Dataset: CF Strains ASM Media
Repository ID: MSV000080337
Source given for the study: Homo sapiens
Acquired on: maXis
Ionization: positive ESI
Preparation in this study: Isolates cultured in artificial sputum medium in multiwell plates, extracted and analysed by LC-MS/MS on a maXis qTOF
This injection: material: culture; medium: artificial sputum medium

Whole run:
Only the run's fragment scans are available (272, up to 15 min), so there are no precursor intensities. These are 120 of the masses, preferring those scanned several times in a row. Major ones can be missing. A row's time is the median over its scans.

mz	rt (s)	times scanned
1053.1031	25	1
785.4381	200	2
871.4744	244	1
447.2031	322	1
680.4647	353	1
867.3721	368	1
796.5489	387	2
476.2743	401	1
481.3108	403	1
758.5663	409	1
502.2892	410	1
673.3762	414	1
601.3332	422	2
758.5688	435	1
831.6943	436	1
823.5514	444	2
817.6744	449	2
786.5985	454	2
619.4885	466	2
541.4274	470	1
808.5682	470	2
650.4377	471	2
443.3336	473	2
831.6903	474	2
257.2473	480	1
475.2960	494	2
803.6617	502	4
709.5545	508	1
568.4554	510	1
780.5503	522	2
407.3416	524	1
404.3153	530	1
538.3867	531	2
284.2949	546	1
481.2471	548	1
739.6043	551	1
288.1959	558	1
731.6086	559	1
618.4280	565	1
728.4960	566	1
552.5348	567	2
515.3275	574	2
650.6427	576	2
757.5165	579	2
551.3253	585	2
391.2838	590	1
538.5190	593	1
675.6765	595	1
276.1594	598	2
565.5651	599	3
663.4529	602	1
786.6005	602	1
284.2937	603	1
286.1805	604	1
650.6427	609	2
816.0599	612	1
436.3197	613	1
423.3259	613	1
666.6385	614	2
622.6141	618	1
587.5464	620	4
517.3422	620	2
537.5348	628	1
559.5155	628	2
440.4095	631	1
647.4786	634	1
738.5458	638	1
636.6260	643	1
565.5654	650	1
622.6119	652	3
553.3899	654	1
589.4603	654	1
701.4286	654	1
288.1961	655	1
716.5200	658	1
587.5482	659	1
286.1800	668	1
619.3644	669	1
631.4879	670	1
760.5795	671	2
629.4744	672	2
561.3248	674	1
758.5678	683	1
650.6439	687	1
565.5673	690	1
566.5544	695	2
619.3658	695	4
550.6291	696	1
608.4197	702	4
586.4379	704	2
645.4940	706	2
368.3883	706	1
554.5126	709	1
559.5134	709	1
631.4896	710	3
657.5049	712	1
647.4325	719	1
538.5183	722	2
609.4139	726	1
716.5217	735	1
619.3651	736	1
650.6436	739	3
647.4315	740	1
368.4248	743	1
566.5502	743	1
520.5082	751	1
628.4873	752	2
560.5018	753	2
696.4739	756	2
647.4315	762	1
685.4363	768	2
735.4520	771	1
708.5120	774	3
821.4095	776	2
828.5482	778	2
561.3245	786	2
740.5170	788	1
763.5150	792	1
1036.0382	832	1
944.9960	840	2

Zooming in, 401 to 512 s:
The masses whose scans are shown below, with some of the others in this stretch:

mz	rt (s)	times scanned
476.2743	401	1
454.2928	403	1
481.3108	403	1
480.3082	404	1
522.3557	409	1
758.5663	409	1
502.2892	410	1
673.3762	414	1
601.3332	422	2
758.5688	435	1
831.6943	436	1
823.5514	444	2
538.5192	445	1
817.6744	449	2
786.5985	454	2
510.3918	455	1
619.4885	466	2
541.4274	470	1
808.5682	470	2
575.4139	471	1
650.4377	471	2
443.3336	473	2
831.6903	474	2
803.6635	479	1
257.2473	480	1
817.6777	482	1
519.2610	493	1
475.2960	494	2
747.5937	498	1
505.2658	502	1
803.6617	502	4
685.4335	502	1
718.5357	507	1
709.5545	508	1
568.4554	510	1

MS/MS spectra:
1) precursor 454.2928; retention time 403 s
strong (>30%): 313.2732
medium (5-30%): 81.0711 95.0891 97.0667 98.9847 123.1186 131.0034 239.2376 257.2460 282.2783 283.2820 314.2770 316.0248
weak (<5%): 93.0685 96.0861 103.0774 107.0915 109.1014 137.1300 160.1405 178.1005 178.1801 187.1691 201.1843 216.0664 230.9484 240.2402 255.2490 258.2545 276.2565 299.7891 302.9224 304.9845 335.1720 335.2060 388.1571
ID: Level 3: LPE 16:0 | C21H44NO7P | [M+H]+.
Peak assignments:
81.0711 C6H9+
93.0685 C7H9+
98.9847 H4O4P+
109.1014 C8H13+
187.1691 C11H23O2+
239.2376 C16H31O+
257.2460 C16H33O2+
282.2783 C18H36NO+
313.2732 C19H37O3+

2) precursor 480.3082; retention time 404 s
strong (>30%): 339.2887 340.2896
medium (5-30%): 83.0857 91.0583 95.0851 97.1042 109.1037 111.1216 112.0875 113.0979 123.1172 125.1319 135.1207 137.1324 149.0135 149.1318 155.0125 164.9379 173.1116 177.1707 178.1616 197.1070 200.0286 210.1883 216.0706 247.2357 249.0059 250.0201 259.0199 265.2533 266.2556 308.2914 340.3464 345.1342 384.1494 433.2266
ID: LPE 18:1, C23H46NO7P, [M+H]+; lysophosphatidylethanolamine by its class-specific fragments.
Peak assignments:
83.0857 C6H11+
95.0851 C7H11+
123.1172 C9H15+
125.1319 C9H17+
137.1324 C10H17+
149.1318 C11H17+
265.2533 C18H33O+
339.2887 C21H39O3+

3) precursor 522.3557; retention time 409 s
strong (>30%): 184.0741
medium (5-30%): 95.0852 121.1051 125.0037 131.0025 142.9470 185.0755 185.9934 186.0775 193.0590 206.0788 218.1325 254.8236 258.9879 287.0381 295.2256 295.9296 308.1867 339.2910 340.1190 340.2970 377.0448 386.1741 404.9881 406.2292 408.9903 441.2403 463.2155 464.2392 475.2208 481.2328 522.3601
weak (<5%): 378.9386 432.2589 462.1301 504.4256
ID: The ion is C26H53NO7P+.
Peak assignments:
95.0852 C7H11+
184.0741 C5H15NO4P+
295.2256 C18H31O3+
339.2910 C21H39O3+
522.3601 C26H53NO7P+ (precursor)

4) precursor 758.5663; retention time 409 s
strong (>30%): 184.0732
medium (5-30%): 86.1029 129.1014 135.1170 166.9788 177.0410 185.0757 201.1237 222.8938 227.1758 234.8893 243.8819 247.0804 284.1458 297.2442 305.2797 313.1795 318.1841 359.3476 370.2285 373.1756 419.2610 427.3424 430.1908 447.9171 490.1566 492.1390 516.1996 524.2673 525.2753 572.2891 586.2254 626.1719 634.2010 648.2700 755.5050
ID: PC 34:2, C42H80NO8P, [M+H]+; phosphatidylcholine by its class-specific fragments. Only the total of carbons and double bonds is known.
Peak assignments:
135.1170 C10H15+
184.0732 C5H15NO4P+
297.2442 C18H33O3+
373.1756 C18H30O6P+
427.3424 C25H47O5+

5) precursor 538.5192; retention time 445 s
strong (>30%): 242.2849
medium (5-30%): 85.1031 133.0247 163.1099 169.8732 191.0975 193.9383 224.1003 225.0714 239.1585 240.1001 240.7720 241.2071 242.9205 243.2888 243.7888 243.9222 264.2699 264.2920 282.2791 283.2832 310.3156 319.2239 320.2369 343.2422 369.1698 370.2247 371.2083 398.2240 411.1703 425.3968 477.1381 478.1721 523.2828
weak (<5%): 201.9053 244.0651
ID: The ion is C34H68NO3+.
Peak assignments:
242.2849 C16H36N+
264.2699 C18H34N+
282.2791 C18H36NO+
425.3968 C27H53O3+

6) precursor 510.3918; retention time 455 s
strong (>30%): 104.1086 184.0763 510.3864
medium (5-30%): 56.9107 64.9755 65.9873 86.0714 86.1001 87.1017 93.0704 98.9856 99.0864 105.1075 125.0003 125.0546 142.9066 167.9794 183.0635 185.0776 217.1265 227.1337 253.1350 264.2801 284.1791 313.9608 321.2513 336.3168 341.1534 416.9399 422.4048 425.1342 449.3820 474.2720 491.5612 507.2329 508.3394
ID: The ion is C26H57NO6P+. Much of the strong signal is not assigned to this ion.

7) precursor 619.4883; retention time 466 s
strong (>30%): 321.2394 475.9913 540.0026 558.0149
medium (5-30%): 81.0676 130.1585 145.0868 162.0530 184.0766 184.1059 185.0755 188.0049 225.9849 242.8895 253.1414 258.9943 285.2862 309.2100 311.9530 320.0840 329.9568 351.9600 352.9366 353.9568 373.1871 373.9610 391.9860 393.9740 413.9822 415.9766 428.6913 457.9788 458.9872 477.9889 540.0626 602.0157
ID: Best ion formula, uncertain: C36H68NaO6+. This scan alone may not settle the call. Much of the strong signal is not assigned to this ion.

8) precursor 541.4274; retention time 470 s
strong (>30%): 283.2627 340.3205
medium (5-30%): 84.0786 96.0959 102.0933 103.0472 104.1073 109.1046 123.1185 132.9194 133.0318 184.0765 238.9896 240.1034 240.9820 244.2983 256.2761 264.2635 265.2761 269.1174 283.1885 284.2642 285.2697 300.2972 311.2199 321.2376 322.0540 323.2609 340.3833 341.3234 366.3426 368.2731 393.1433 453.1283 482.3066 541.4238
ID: Best ion formula, uncertain: C31H58NO6+. What was isolated is the M+1 isotope of that ion.

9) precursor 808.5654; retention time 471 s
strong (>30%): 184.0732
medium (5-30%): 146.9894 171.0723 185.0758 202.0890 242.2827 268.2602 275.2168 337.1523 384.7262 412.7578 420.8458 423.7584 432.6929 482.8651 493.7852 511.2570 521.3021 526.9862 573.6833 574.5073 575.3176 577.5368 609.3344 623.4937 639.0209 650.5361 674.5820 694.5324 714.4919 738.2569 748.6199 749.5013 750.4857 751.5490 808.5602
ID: Likely formula C42H82NO11P ([M+H]+, ion C42H83NO11P+). This scan alone may not settle the call.
Peak assignments:
184.0732 C5H15NO4P+
242.2827 C16H36N+
574.5073 C33H68NO6+
623.4937 C37H67O7+
650.5361 C39H72NO6+
674.5820 C39H81NO5P+
714.4919 C35H73NO11P+
749.5013 C39H74O11P+
750.4857 C38H73NO11P+
751.5490 C40H80O10P+
Chance of each structure:
CCCCCCCCCCCCCCCC(=O)OCC(COP(=O)([O-])OCC[N+](C)(C)C)OC(=O)CCCCCCCC1OOC(CCCCCCCC)O1 as [M+H]+: 31%
CCCCCCCCCCCCCCCC(=O)OCC(COP(=O)(O)OCC[N+](C)(C)C)OC(=O)CCCCCCCC1OOOC1CCCCCCCC as [M]+: 6%
something else: 63%

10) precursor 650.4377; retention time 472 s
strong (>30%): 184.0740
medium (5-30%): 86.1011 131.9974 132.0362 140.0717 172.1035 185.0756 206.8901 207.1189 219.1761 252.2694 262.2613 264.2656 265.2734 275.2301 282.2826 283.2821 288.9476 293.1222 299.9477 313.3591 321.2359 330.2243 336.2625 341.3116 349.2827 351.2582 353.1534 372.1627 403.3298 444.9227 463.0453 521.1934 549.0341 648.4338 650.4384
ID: A weak lead: PC 25:1;O, C33H64NO9P, [M+H]+.

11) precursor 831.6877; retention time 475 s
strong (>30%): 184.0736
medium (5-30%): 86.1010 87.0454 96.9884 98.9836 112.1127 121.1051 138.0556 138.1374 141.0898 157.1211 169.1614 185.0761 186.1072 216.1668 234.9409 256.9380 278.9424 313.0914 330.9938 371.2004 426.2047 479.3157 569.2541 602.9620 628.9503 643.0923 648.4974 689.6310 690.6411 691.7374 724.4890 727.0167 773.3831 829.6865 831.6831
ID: Best ion formula, uncertain: C47H96N2O7P+.
Peak assignments:
87.0454 C4H7O2+
98.9836 H4O4P+
112.1127 C7H14N+
138.0556 C7H8NO2+
141.0898 C8H13O2+
157.1211 C9H17O2+
184.0736 C5H15NO4P+
479.3157 C24H48O7P+
648.4974 C35H71NO7P+
690.6411 C44H84NO4+

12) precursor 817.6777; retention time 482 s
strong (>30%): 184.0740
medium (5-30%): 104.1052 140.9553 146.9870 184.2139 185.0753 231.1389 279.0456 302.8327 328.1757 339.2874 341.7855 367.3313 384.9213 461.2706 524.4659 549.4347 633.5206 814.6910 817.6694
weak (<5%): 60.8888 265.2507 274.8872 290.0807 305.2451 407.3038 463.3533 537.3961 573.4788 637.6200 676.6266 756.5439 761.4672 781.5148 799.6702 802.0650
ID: A weak lead: PC O-38:2, C46H90NO7P, [M+NH4]+.
Peak assignments:
184.0740 C5H15NO4P+
231.1389 C15H19O2+
265.2507 C18H33O+
339.2874 C21H39O3+
367.3313 C22H43N2O2+
463.3533 C25H52O5P+
524.4659 C32H62NO4+
537.3961 C28H58O7P+
549.4347 C29H62N2O5P+
573.4788 C32H66N2O4P+
633.5206 C36H74O6P+
676.6266 C43H82NO4+
799.6702 C46H92N2O6P+

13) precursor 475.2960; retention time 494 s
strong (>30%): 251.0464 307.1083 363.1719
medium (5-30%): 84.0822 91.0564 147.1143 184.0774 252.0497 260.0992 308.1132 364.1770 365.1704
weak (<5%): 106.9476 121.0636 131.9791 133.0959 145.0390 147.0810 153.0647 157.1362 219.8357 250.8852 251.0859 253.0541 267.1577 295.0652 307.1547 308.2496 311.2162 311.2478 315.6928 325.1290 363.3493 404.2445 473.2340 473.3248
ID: Best ion formula, uncertain: C28H44O4P+. This scan alone may not settle the call.
Peak assignments:
121.0636 C8H9O+
147.0810 C10H11O+
251.0464 C12H12O4P+
307.1083 C16H20O4P+
363.1719 C20H28O4P+
Chance of each structure for C28H43O4P [M+H]+:
CC(C)(C)CC(C)(C)c1ccc(OP(=O)(O)Oc2ccc(C(C)(C)CC(C)(C)C)cc2)cc1: 15%
bis(4-tert-butylphenyl) 2-ethylhexyl phosphate, CCCCC(CC)COP(=O)(Oc1ccc(C(C)(C)C)cc1)Oc1ccc(C(C)(C)C)cc1: 13%
something else: 72%

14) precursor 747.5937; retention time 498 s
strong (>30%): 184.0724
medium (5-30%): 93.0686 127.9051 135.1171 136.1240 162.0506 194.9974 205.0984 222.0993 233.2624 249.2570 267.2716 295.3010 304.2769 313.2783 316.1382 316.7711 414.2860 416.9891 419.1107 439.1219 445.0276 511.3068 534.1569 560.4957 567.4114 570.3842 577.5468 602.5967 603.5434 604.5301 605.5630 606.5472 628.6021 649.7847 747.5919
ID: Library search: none. Formula: undetermined. Low-mass fragments fit 135.1171 C10H15+.

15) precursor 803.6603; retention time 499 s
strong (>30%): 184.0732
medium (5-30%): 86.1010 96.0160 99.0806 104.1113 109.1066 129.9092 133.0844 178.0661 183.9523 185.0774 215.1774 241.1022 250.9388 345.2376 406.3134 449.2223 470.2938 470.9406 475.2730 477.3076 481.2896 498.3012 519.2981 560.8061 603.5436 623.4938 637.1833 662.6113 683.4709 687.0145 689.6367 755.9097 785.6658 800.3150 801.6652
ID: Best ion formula, uncertain: C45H92N2O7P+.
Peak assignments:
99.0806 C6H11O+
178.0661 C13H8N+
184.0732 C5H15NO4P+
477.3076 C23H46N2O6P+
662.6113 C42H80NO4+

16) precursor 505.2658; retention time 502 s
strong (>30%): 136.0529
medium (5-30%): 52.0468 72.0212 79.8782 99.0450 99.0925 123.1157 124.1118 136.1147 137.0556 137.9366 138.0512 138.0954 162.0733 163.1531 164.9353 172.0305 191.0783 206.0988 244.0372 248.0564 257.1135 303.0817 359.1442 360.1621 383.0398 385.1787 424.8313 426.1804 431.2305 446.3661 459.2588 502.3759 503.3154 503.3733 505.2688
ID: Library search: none. Ranked ion formulas (unconfirmed): C25H37N4O7+ 0.10. Low-mass fragments fit 124.1118 C8H14N+, 99.0925 C5H11N2+, 99.0450 C5H7O2+.

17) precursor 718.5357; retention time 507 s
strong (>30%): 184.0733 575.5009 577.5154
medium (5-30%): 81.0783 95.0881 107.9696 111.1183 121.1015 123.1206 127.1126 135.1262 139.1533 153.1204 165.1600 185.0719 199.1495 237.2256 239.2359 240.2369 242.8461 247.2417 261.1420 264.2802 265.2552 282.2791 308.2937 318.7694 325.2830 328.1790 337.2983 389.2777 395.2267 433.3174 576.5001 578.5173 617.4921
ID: The ion is C39H77NO8P+. Likely class: Glycerophospholipids.
Peak assignments:
121.1015 C9H13+
127.1126 C8H15O+
184.0733 C5H15NO4P+
199.1495 C15H19+
239.2359 C16H31O+
247.2417 C18H31+
282.2791 C18H36NO+
308.2937 C20H38NO+
575.5009 C37H67O4+
576.5001 C36H66NO4+
577.5154 C37H69O4+
617.4921 C35H70O6P+

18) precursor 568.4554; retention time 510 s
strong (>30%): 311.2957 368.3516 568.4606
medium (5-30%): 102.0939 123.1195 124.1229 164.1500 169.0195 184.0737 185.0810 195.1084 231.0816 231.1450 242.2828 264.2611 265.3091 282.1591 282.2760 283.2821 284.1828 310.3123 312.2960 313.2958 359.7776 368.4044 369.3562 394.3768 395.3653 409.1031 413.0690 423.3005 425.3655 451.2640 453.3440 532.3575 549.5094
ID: Best ion formula, uncertain: C33H62NO6+. This scan alone may not settle the call.
Peak assignments:
185.0810 C9H13O4+
242.2828 C16H36N+
310.3123 C20H40NO+
311.2957 C20H39O2+
368.3516 C23H46NO2+
425.3655 C26H49O4+
568.4606 C33H62NO6+ (precursor)

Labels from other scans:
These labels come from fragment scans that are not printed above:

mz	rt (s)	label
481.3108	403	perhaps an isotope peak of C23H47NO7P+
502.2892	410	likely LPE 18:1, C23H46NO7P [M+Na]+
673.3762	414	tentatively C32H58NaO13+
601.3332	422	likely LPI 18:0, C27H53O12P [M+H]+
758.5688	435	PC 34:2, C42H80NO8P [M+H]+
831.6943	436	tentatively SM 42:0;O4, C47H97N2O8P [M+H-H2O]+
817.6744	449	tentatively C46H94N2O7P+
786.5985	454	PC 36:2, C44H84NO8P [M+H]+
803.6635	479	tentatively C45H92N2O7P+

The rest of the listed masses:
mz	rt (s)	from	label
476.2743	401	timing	probably [M+Na]+ of the molecule that gives 454.2928 (LPE 16:0)
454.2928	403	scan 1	LPE 16:0, C21H44NO7P [M+H]+
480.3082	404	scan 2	LPE 18:1, C23H46NO7P [M+H]+
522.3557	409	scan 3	C26H53NO7P+
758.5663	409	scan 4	PC 34:2, C42H80NO8P [M+H]+
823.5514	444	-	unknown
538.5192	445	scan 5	C34H68NO3+
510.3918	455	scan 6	probably C26H57NO6P+ (the spectrum may be mixed)
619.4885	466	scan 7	tentatively C36H68NaO6+ (the spectrum may be mixed)
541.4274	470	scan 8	perhaps an isotope peak of C31H58NO6+
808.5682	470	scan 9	probably C42H82NO11P [M+H]+
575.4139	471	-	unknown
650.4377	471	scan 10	tentatively PC 25:1;O, C33H64NO9P [M+H]+
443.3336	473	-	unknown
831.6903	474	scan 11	tentatively C47H96N2O7P+
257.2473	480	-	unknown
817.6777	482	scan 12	tentatively PC O-38:2, C46H90NO7P [M+NH4]+
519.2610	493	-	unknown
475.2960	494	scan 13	tentatively C28H44O4P+
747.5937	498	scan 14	unknown
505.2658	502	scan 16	unknown
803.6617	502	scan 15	tentatively C45H92N2O7P+
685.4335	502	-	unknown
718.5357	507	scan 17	C39H77NO8P+
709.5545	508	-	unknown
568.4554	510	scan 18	tentatively C33H62NO6+

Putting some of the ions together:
- At 403 s, 2 masses probably come from one molecule, LPE 16:0 (C21H44NO7P): 454.2928 [M+H]+ and 476.2743 [M+Na]+.